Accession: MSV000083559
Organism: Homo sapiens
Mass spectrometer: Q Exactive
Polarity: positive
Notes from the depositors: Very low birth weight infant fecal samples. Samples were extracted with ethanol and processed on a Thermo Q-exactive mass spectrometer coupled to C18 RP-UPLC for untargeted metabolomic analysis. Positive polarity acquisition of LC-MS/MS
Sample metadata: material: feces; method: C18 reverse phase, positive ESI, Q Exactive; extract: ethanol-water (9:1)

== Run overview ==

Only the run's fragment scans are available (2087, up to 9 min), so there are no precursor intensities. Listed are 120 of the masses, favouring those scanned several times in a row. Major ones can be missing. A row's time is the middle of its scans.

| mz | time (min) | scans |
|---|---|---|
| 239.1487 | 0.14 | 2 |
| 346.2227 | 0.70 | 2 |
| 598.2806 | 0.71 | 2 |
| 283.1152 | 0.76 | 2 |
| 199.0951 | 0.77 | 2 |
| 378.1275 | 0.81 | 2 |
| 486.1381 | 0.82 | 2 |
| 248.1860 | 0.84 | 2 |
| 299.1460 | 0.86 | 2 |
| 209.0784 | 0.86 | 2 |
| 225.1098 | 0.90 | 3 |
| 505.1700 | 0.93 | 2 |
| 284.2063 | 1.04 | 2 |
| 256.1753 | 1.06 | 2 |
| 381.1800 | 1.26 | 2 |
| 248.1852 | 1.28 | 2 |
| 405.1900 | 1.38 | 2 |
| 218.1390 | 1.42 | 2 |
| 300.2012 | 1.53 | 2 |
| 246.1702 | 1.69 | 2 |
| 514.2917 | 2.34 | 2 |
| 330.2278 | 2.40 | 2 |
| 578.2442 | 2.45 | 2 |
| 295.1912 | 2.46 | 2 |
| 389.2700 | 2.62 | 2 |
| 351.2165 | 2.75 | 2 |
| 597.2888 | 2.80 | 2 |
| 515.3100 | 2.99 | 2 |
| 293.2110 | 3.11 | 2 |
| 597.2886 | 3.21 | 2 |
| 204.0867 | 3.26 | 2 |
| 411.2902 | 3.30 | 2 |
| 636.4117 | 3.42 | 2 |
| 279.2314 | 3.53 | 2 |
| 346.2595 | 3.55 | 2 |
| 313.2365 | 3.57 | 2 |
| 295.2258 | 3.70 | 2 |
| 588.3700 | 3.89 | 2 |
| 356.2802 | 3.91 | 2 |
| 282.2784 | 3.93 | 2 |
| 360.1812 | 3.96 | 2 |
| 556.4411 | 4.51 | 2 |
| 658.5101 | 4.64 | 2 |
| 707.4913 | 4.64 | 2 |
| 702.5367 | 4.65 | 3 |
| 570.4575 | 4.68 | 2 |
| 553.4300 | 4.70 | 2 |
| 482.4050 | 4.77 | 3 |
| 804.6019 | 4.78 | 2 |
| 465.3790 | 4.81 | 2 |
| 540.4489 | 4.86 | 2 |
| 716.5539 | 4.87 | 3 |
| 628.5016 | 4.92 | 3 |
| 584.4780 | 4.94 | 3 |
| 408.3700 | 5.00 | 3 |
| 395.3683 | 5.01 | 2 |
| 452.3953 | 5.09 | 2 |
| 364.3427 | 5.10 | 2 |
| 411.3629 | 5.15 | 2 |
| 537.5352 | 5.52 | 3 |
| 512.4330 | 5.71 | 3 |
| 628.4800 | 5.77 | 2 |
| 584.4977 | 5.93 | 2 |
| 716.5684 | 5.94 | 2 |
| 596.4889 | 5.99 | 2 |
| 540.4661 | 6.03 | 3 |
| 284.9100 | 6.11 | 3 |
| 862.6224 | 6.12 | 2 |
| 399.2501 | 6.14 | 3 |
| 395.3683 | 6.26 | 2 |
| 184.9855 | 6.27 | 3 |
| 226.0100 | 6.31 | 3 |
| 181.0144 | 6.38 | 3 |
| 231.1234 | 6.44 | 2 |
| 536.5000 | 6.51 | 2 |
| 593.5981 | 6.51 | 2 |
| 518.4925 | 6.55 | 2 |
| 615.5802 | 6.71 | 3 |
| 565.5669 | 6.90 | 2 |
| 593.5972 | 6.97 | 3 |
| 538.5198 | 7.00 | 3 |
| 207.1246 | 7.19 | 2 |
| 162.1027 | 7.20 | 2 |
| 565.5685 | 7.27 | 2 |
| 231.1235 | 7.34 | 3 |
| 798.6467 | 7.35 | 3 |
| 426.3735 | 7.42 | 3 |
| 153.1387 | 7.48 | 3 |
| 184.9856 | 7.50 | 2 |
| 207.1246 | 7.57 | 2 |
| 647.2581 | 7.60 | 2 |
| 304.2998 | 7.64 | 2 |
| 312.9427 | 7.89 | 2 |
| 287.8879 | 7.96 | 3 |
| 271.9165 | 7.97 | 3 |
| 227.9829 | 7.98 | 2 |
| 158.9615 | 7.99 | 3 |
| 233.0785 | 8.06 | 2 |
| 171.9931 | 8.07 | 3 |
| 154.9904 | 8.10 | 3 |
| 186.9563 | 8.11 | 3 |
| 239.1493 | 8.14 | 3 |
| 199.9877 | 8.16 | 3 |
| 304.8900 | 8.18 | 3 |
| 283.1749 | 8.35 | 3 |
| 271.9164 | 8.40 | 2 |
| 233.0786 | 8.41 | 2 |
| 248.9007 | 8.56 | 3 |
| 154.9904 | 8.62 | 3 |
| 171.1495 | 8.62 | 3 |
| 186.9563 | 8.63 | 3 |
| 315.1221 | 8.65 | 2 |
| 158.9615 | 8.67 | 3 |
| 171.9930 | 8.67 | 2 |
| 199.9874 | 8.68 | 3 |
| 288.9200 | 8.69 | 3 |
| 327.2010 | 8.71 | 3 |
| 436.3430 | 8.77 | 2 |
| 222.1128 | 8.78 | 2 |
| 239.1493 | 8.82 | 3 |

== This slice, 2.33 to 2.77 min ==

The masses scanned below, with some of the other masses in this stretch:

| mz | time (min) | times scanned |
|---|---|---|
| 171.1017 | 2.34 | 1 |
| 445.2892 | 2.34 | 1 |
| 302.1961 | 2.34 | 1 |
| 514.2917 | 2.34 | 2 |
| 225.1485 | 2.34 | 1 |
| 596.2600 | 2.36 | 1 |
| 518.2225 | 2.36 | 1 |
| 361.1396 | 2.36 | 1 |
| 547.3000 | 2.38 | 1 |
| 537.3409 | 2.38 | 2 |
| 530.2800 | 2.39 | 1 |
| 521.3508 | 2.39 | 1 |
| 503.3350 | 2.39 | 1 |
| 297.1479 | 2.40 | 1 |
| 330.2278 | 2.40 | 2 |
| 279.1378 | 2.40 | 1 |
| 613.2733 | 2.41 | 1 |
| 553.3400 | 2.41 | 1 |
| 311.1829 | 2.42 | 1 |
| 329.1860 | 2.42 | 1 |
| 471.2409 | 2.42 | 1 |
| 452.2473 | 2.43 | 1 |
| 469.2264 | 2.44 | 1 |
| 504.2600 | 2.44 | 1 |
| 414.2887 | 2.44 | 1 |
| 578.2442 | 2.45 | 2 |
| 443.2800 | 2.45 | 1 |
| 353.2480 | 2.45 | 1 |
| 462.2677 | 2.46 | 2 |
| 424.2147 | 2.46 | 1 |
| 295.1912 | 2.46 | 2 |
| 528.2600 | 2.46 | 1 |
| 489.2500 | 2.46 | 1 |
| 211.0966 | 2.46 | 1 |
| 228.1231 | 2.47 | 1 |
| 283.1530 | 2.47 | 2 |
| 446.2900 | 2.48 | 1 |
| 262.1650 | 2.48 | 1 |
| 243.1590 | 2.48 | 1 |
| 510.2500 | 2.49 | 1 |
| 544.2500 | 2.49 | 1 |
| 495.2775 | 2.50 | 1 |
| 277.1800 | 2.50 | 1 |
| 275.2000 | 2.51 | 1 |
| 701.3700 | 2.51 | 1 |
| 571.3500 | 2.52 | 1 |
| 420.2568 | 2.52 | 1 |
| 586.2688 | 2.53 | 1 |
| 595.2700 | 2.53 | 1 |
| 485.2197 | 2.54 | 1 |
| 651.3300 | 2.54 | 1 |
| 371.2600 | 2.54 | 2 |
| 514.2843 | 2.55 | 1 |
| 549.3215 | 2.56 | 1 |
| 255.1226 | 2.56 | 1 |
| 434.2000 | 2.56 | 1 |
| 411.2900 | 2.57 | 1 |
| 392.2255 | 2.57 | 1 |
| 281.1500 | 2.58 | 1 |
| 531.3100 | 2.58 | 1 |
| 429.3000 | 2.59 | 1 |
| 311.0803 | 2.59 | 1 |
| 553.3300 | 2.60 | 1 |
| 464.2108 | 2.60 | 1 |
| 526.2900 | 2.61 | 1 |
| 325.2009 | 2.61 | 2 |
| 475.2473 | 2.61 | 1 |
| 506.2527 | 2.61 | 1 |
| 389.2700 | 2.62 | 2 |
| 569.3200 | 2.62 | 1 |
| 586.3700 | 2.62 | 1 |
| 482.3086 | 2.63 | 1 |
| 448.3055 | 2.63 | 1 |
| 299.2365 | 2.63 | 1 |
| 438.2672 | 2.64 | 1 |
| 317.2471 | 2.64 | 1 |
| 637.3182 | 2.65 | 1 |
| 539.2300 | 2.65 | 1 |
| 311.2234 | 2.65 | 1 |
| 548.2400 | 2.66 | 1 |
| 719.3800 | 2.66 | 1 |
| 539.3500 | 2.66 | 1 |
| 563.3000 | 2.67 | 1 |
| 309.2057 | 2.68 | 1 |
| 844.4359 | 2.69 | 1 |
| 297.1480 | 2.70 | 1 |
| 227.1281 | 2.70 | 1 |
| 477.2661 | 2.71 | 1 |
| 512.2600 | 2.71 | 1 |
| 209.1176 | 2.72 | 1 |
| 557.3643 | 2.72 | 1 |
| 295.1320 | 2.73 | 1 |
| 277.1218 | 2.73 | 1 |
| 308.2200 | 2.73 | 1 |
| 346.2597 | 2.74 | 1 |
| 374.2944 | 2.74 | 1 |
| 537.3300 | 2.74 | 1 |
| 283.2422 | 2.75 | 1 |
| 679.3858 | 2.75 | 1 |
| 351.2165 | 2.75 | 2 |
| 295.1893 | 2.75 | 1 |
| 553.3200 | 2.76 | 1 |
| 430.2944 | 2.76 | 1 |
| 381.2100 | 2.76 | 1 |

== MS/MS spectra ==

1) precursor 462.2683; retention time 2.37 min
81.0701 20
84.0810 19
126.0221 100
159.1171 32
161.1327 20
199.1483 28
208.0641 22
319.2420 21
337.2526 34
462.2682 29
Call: Ion formula probably C26H40NO4S+. (p = 0.64)

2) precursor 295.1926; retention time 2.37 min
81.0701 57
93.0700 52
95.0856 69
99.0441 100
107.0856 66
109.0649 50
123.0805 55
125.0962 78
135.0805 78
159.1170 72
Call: Likely formula C17H26O4 ([M+H]+, ion C17H27O4+). (p = 0.80)

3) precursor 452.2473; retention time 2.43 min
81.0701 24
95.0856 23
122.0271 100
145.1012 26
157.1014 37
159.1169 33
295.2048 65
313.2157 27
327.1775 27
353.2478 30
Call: Likely formula C24H37NO5S ([M+H]+, ion C24H38NO5S+). (p = 0.77) Class: Steroids and steroid derivatives. A better scan would help confirm this.

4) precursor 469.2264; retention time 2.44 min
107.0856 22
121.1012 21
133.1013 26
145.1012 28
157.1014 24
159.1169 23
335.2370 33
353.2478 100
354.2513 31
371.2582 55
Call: Ion formula probably C24H37O7S+. (p = 0.59).
Ranked candidates for C24H38O8S [M+H-H2O]+: CC(CCC(=O)O)C1CCC2C3C(OS(=O)(=O)O)CC4CC(=O)CCC4(C)C3CC(O)C12C 0.48; other 0.52

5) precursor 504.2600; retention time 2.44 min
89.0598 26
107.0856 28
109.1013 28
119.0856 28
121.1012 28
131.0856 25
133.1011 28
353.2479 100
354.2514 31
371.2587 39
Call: Ion formula probably C24H42NO8S+. A better scan would help confirm this. (p = 0.61)

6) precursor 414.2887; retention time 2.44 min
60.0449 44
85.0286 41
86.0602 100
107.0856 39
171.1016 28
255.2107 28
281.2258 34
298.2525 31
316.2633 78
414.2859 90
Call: Small ions: 107.0856 C8H11+, 86.0602 C4H8NO+, 85.0286 C4H5O2+, 60.0449 C2H6NO+. Formula: undetermined. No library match.

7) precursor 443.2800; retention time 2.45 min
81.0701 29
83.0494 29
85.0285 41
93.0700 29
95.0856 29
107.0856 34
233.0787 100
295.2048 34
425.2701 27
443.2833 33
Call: Losses from the precursor: H2O to 425.2701. Small ions: 107.0856 C8H11+, 93.0700 C7H9+, 85.0285 C4H5O2+, 83.0494 C5H7O+, 81.0701 C6H9+. Formula: undetermined. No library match.

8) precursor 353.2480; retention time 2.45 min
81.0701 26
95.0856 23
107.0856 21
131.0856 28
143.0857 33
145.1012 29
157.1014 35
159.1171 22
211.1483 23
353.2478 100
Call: Peaks explained: 157.1014 C12H13+, 145.1012 C11H13+, 143.0857 C11H11+, 131.0856 C10H11+. The ion is C24H33O2+. (p = 1.00) Class: Steroids and steroid derivatives.

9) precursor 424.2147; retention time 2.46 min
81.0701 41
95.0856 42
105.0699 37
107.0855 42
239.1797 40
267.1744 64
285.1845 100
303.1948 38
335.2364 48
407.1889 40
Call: Losses from the precursor: NH3 to 407.1889. Ion formula probably C22H34NO5S+. A better scan would help confirm this. (p = 0.75)

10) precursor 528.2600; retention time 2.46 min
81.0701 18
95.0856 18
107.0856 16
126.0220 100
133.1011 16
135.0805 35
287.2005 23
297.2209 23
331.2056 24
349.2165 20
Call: Ion formula probably C26H42NO8S+. A better scan would help confirm this. (p = 0.80)

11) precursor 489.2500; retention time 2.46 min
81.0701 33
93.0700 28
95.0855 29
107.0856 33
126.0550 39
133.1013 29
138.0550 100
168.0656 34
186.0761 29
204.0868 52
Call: Small ions: 133.1013 C10H13+, 107.0856 C8H11+, 95.0855 C7H11+, 93.0700 C7H9+, 81.0701 C6H9+. Formula: undetermined. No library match.

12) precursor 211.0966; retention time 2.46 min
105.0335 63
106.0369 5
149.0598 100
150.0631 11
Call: [M+H]+ of C11H14O4; a weak lead is 2-(2-Hydroxyethoxy)ethyl benzoate, O=C(OCCOCCO)c1ccccc1 or something close to it. (p = 0.52). Class: Benzene and substituted derivatives.
Ranked candidates for C11H14O4 [M+H]+: 2-(2-Hydroxyethoxy)ethyl benzoate, O=C(OCCOCCO)c1ccccc1 0.44; other 0.56

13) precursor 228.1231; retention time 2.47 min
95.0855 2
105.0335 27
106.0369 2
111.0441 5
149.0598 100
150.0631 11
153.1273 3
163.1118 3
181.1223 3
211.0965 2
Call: The ion is C11H18NO4+. (p = 1.00) Class: Benzene and substituted derivatives.

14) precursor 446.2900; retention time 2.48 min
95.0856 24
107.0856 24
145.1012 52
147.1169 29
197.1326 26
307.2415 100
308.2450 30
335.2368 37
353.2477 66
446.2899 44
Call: Assigned ions: 353.2477 C24H33O2+, 307.2415 C23H31+, 145.1012 C11H13+. The ion is C26H40NO5+. (p = 0.99) Class: Steroids and steroid derivatives.

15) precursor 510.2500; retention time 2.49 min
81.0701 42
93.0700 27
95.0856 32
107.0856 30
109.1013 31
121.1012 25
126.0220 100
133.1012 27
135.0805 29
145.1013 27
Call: Small ions: 109.1013 C8H13+, 107.0856 C8H11+, 95.0856 C7H11+, 93.0700 C7H9+, 81.0701 C6H9+. Ranked ion formulas (unconfirmed): C26H40NO7S+ 0.11. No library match. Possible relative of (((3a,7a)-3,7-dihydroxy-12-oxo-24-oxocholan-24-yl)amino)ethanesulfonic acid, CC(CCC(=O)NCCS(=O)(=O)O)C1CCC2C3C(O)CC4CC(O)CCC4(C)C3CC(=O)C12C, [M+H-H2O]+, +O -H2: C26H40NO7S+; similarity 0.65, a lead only.

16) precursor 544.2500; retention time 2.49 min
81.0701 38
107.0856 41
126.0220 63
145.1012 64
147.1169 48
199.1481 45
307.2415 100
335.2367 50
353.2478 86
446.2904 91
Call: Small ions: 147.1169 C11H15+, 145.1012 C11H13+, 107.0856 C8H11+, 81.0701 C6H9+. Formula: undetermined. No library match.

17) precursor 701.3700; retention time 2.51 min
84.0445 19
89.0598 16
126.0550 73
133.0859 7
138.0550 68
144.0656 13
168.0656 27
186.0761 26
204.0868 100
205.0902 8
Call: Ion formula probably C34H57N2O11S+. (p = 0.66) Class: Steroids and steroid derivatives.

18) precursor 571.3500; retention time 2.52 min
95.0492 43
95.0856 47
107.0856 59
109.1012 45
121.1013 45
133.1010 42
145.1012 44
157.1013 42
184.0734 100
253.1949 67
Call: Small ions: 157.1013 C12H13+, 145.1012 C11H13+, 109.1012 C8H13+, 107.0856 C8H11+, 95.0856 C7H11+. Formula: undetermined. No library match.

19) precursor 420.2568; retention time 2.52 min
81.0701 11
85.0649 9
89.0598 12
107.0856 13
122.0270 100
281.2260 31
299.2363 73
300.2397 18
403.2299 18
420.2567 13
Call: The ion is C24H38NO3S+. (p = 0.99)

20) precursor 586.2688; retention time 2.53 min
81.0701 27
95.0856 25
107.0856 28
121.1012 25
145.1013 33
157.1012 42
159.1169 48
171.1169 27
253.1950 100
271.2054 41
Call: Small ions: 171.1169 C13H15+, 159.1169 C12H15+, 157.1012 C12H13+, 145.1013 C11H13+, 107.0856 C8H11+. Ranked ion formulas (unconfirmed): C28H44NO10S+ 0.11; C37H36N3O4+ 0.10. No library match.

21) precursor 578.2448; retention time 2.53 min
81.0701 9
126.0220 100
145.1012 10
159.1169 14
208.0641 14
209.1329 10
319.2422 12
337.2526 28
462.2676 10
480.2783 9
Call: [M+H-H2O]+ of C26H45NO10S2; a weak lead is 3-Sulfocholyltaurine, CC(CCC(=O)NCCS(=O)(=O)O)C1CCC2C3C(O)CC4CC(OS(=O)(=O)O)CCC4(C)C3CC(O)C12C or something close to it. (p = 0.52). Class: Steroids and steroid derivatives.
Ranked candidates: 3-Sulfocholyltaurine, CC(CCC(=O)NCCS(=O)(=O)O)C1CCC2C3C(O)CC4CC(OS(=O)(=O)O)CCC4(C)C3CC(O)C12C as [M+H-H2O]+ 0.20; CC(CCC(=O)NCCS(=O)(=O)O)C1CCC2C3C(OS(=O)(=O)O)CC4CC(O)CCC4(C)C3CC(O)C12C as [M+H-H2O]+ 0.07; CC(CCC(=O)NCCS(=O)(=O)O)C1CCC2C3C(O)C=C4CC(OS(=O)(=O)O)CCC4(C)C3CCC12C as [M+H]+ 0.06; other 0.67

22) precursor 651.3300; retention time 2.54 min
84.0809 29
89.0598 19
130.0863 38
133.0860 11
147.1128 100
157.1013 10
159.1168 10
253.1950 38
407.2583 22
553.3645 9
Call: Small ions: 159.1168 C12H15+, 157.1013 C12H13+, 147.1128 C6H15N2O2+, 89.0598 C4H9O2+, 84.0809 C5H10N+. Often a marker: 89.0598 (polyethylene glycol unit), 84.0809 (lysine or pipecolate immonium); isomers are possible. Formula: undetermined. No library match.

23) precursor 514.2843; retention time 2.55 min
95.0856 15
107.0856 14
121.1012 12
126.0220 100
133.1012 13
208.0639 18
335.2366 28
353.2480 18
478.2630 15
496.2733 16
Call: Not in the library, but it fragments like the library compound (CC(CCC(=O)NCCS(=O)(=O)O)C1CCC2C3C=CC4CC(=O)CCC4(C)C3CC(O)C12C) offset by +18.0106 = +H2O. That gives C26H44NO7S+. Suggests water added: a hydrated form, or a less dehydrated ion of the same compound. The link is tentative.

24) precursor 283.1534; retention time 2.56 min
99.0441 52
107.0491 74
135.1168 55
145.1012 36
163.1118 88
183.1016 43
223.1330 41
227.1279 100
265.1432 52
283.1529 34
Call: Losses from the precursor: H2O to 265.1432, C2H4O2 to 223.1330. The ion is C15H23O5+. A better scan would help confirm this. (p = 0.97)

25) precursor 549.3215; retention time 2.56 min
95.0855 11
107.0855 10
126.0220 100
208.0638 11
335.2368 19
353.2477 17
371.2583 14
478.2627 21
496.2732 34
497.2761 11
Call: Likely formula C26H45NO8S ([M+NH4]+, ion C26H49N2O8S+). (p = 0.88) Class: Steroids and steroid derivatives.

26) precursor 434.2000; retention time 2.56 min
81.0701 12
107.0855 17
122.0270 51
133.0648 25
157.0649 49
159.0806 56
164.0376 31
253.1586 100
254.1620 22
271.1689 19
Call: Fragment formulas: 253.1586 C18H21O+, 159.0806 C11H11O+, 157.0649 C11H9O+, 122.0270 C3H8NO2S+. Likely formula C23H31NO5S ([M+H]+, ion C23H32NO5S+). (p = 0.95) Class: Steroids and steroid derivatives.

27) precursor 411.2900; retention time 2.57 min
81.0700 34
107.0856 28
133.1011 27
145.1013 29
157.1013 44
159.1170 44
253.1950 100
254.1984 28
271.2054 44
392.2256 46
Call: Peaks explained: 271.2054 C19H27O+, 253.1950 C19H25+, 159.1170 C12H15+, 157.1013 C12H13+. The ion is C27H39O3+. (p = 1.00)

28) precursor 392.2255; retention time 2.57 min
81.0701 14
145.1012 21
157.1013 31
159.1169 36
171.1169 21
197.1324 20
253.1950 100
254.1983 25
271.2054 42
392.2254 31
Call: Level 3: related to the [M+H]+ ion of a known compound, CC(C=CC1=C(C)CCCC1(C)C)=CC=CC(C)=CCN(C)CCS(=O)(=O)O, with -CH4 (-16.0313 Da). That gives C22H33NO3S ([M+H]+). Treat the relationship as a lead only.

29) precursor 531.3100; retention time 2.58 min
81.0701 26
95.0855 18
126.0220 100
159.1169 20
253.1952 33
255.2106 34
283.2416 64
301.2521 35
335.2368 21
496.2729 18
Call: Likely formula C26H43NO7S ([M+NH4]+, ion C26H47N2O7S+). (p = 0.92) Class: Steroids and steroid derivatives.

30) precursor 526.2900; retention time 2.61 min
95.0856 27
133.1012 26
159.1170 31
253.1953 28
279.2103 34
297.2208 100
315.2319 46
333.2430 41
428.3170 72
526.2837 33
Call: Small ions: 159.1170 C12H15+, 133.1012 C10H13+, 95.0856 C7H11+. Ranked ion formulas (unconfirmed): C27H45NO7P+ 0.16. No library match.

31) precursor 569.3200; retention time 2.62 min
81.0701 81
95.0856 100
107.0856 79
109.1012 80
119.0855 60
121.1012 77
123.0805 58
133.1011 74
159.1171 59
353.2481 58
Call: Small ions: 133.1011 C10H13+, 109.1012 C8H13+, 107.0856 C8H11+, 95.0856 C7H11+, 81.0701 C6H9+. Formula: undetermined. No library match.

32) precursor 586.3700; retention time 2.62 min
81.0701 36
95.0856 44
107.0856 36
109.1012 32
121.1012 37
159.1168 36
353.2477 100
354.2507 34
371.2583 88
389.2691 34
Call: Small ions: 159.1168 C12H15+, 109.1012 C8H13+, 107.0856 C8H11+, 95.0856 C7H11+, 81.0701 C6H9+. Formula: undetermined. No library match.

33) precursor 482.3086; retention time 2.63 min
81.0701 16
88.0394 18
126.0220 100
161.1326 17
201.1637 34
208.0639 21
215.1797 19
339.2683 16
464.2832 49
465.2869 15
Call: Ion formula probably C26H44NO7+. A better scan would help confirm this. (p = 0.72)

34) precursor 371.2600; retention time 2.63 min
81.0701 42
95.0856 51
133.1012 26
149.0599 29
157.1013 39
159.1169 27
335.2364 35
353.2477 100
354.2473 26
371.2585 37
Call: Assigned product ions: 353.2477 C24H33O2+, 95.0856 C7H11+, 81.0701 C6H9+. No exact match. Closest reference: Gitoxigenin, CC12CCC(O)CC1CCC1C2CCC2(C)C(C3=CC(=O)OC3)C(O)CC12O ([M+H-H2O]+ 373.2373), shifted by -1.9793 (+CH2 -O). Ion formula C24H35O3+. The scaffold is a hypothesis.

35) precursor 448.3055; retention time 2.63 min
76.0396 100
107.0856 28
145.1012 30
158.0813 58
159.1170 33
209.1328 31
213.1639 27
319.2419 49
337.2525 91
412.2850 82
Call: Fragments: 337.2525 C24H33O+, 76.0396 C2H6NO2+. The ion is C26H42NO5+. (p = 1.00) Class: Steroids and steroid derivatives.

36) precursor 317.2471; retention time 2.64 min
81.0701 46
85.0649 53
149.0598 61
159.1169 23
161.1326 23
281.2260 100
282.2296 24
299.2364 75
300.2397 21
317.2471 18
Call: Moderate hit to pregnenolone, CC(=O)C1CCC2C3CC=C4CC(O)CCC4(C)C3CCC12C; C21H32O2 as [M+H]+. The formula is firmer than the structure. Compound class: Steroids and steroid derivatives.

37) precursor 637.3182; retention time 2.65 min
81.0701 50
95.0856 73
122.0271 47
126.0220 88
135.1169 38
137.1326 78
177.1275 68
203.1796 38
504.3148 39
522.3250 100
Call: Ion formula probably C29H53N2O9S2+. (p = 0.54)

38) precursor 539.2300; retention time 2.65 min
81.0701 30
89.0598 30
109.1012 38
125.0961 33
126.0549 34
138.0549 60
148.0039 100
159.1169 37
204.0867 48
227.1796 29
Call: Small ions: 159.1169 C12H15+, 109.1012 C8H13+, 89.0598 C4H9O2+, 81.0701 C6H9+. Often a marker: 89.0598 (polyethylene glycol unit); isomers are possible. Formula: undetermined. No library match.

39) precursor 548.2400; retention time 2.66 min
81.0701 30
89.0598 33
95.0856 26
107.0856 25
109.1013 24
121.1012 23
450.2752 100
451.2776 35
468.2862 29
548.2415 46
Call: Small ions: 109.1013 C8H13+, 107.0856 C8H11+, 95.0856 C7H11+, 89.0598 C4H9O2+, 81.0701 C6H9+. Often a marker: 89.0598 (polyethylene glycol unit); isomers are possible. Formula: undetermined. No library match.

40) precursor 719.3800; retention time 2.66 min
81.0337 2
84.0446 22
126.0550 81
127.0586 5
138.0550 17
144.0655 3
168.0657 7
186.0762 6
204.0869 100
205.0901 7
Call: Ion formula probably C34H59N2O12S+. (p = 0.50)

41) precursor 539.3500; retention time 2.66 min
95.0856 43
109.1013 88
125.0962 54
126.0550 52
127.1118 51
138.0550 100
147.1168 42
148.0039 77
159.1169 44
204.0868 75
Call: Small ions: 159.1169 C12H15+, 147.1168 C11H15+, 109.1013 C8H13+, 95.0856 C7H11+. Formula: undetermined. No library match.

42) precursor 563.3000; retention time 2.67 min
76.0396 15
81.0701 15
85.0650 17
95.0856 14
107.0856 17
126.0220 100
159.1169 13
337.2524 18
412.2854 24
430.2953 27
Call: Assigned product ions: 126.0220 C2H8NO3S+, 107.0856 C8H11+, 85.0650 C5H9O+, 76.0396 C2H6NO2+. Likely formula C26H43NO9S ([M+NH4]+, ion C26H47N2O9S+). (p = 0.76) Class: Steroids and steroid derivatives.

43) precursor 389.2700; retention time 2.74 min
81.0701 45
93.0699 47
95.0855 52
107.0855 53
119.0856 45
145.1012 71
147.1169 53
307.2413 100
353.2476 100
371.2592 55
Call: Likely formula C24H36O4 ([M+H]+, ion C24H37O4+). (p = 0.82) Class: Steroids and steroid derivatives.

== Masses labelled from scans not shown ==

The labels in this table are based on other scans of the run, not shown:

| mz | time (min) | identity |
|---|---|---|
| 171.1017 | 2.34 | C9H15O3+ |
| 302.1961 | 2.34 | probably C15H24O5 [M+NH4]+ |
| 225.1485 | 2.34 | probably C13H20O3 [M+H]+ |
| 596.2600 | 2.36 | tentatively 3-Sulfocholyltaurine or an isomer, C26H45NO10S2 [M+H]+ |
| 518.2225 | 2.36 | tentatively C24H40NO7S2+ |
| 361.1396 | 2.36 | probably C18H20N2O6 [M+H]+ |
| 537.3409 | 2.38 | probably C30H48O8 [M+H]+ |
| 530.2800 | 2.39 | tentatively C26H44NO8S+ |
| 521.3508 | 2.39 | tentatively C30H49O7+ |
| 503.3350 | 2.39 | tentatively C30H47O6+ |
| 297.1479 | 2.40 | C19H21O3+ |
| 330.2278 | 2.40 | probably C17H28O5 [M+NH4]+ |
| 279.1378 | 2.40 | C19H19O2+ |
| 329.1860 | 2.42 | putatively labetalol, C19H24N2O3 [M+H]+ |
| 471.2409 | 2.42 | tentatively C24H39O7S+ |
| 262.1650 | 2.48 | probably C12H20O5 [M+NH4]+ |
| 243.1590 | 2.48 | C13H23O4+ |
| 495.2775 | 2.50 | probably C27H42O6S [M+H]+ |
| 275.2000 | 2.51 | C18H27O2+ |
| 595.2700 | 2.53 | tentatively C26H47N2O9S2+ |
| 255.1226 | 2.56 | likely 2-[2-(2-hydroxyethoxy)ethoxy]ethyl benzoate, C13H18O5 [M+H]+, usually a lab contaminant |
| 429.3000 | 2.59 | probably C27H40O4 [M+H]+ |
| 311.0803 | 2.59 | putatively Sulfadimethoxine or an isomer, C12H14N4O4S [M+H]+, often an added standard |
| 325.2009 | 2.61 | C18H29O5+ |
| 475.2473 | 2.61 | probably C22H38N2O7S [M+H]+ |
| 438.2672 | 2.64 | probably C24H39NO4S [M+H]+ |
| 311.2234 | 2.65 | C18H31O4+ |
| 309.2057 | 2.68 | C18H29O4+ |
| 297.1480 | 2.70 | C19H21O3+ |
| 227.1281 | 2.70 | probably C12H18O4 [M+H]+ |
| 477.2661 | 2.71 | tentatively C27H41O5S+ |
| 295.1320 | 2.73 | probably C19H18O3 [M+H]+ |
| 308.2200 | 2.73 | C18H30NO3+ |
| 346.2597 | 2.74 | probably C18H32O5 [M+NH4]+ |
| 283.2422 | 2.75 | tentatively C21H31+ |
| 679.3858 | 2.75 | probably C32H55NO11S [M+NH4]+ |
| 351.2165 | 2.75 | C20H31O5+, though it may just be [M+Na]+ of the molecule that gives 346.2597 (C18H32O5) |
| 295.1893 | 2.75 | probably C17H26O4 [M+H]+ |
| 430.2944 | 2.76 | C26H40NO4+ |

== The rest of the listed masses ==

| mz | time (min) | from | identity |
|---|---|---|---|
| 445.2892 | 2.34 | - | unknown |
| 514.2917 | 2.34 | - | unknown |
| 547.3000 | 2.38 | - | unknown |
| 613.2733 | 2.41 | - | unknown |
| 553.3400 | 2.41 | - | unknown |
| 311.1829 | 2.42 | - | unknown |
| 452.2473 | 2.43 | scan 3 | probably C24H37NO5S [M+H]+ |
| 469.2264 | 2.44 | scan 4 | tentatively C24H37O7S+ |
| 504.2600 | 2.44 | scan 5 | tentatively C24H42NO8S+ |
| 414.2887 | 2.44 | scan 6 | unknown |
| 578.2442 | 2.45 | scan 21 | tentatively 3-Sulfocholyltaurine or an isomer, C26H45NO10S2 [M+H-H2O]+ |
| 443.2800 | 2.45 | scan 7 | unknown |
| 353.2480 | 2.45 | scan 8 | C24H33O2+ |
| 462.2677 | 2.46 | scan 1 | tentatively C26H40NO4S+ |
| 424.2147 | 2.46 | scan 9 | tentatively C22H34NO5S+ |
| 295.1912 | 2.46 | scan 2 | probably C17H26O4 [M+H]+ |
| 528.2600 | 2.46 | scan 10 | tentatively C26H42NO8S+ |
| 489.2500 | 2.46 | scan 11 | unknown |
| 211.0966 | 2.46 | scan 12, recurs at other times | tentatively 2-(2-Hydroxyethoxy)ethyl benzoate or an isomer, C11H14O4 [M+H]+, usually a lab contaminant (perhaps background, or a peak's tail) |
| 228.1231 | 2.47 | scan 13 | C11H18NO4+ |
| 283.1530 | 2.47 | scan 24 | probably C15H23O5+ |
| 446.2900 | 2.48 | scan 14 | C26H40NO5+ |
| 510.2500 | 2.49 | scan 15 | unknown |
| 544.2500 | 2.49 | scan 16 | unknown |
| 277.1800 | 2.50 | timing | probably [M+H-H2O]+ of the molecule that gives 295.1912 (C17H26O4) |
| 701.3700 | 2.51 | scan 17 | tentatively C34H57N2O11S+ |
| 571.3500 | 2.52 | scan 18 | unknown |
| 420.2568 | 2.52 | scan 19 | C24H38NO3S+ |
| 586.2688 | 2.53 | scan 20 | unknown |
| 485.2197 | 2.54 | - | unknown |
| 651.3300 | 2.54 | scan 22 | unknown |
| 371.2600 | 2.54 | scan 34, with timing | probably [M+H-H2O]+ of the molecule that gives 389.2700 (C24H36O4) |
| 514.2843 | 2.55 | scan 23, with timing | probably [M+H-H2O]+ of the molecule that gives 549.3215 (C26H45NO8S) |
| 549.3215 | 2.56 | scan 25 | probably C26H45NO8S [M+NH4]+ |
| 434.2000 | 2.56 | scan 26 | probably C23H31NO5S [M+H]+ |
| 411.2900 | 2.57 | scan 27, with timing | probably [M+H-H2O]+ of the molecule that gives 429.3000 (C27H40O4) |
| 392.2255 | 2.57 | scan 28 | probably C22H33NO3S [M+H]+ |
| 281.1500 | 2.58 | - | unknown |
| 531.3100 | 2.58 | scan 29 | probably C26H43NO7S [M+NH4]+ |
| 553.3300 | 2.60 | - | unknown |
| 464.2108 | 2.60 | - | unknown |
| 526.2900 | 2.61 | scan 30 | unknown |
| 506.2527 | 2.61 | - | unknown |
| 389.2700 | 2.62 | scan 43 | probably C24H36O4 [M+H]+ |
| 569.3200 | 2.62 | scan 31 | unknown |
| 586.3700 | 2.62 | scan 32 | unknown |
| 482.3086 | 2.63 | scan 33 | tentatively C26H44NO7+ |
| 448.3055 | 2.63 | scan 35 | C26H42NO5+ |
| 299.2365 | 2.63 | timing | probably [M+H-H2O]+ of the molecule that gives 317.2471 (tentatively pregnenolone or an isomer) |
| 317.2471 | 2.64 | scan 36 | tentatively pregnenolone or an isomer, C21H32O2 [M+H]+ |
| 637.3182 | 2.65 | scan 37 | tentatively C29H53N2O9S2+ |
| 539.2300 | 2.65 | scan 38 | unknown |
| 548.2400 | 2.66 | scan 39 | unknown |
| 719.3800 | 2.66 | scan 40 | tentatively C34H59N2O12S+ |
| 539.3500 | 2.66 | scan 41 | unknown |
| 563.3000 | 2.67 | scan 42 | probably C26H43NO9S [M+NH4]+ |
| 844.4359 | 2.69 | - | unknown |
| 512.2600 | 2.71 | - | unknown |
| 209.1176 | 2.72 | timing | probably [M+H-H2O]+ of the molecule that gives 227.1281 (C12H18O4) |
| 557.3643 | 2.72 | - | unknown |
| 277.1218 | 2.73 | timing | probably [M+H-H2O]+ of the molecule that gives 295.1320 (C19H18O3) |
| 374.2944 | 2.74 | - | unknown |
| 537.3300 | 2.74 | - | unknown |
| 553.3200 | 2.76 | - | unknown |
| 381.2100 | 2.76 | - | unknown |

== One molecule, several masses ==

- At 2.46 min, 2 masses probably come from one molecule, C17H26O4: 295.1912 [M+H]+ and 277.1800 [M+H-H2O]+.
- At 2.56 min, 2 masses probably come from one molecule, C26H45NO8S: 549.3215 [M+NH4]+ and 514.2843 [M+H-H2O]+.
- At 2.59 min, 2 masses probably come from one molecule, C27H40O4: 429.3000 [M+H]+ and 411.2900 [M+H-H2O]+.
- At 2.62 min, 2 masses probably come from one molecule, C24H36O4: 389.2700 [M+H]+ and 371.2600 [M+H-H2O]+.
- At 2.64 min, 2 masses probably come from one molecule, tentatively pregnenolone or an isomer (C21H32O2): 317.2471 [M+H]+ and 299.2365 [M+H-H2O]+.
- At 2.70 min, 2 masses probably come from one molecule, C12H18O4: 227.1281 [M+H]+ and 209.1176 [M+H-H2O]+.
- At 2.73 min, 2 masses probably come from one molecule, C19H18O3: 295.1320 [M+H]+ and 277.1218 [M+H-H2O]+.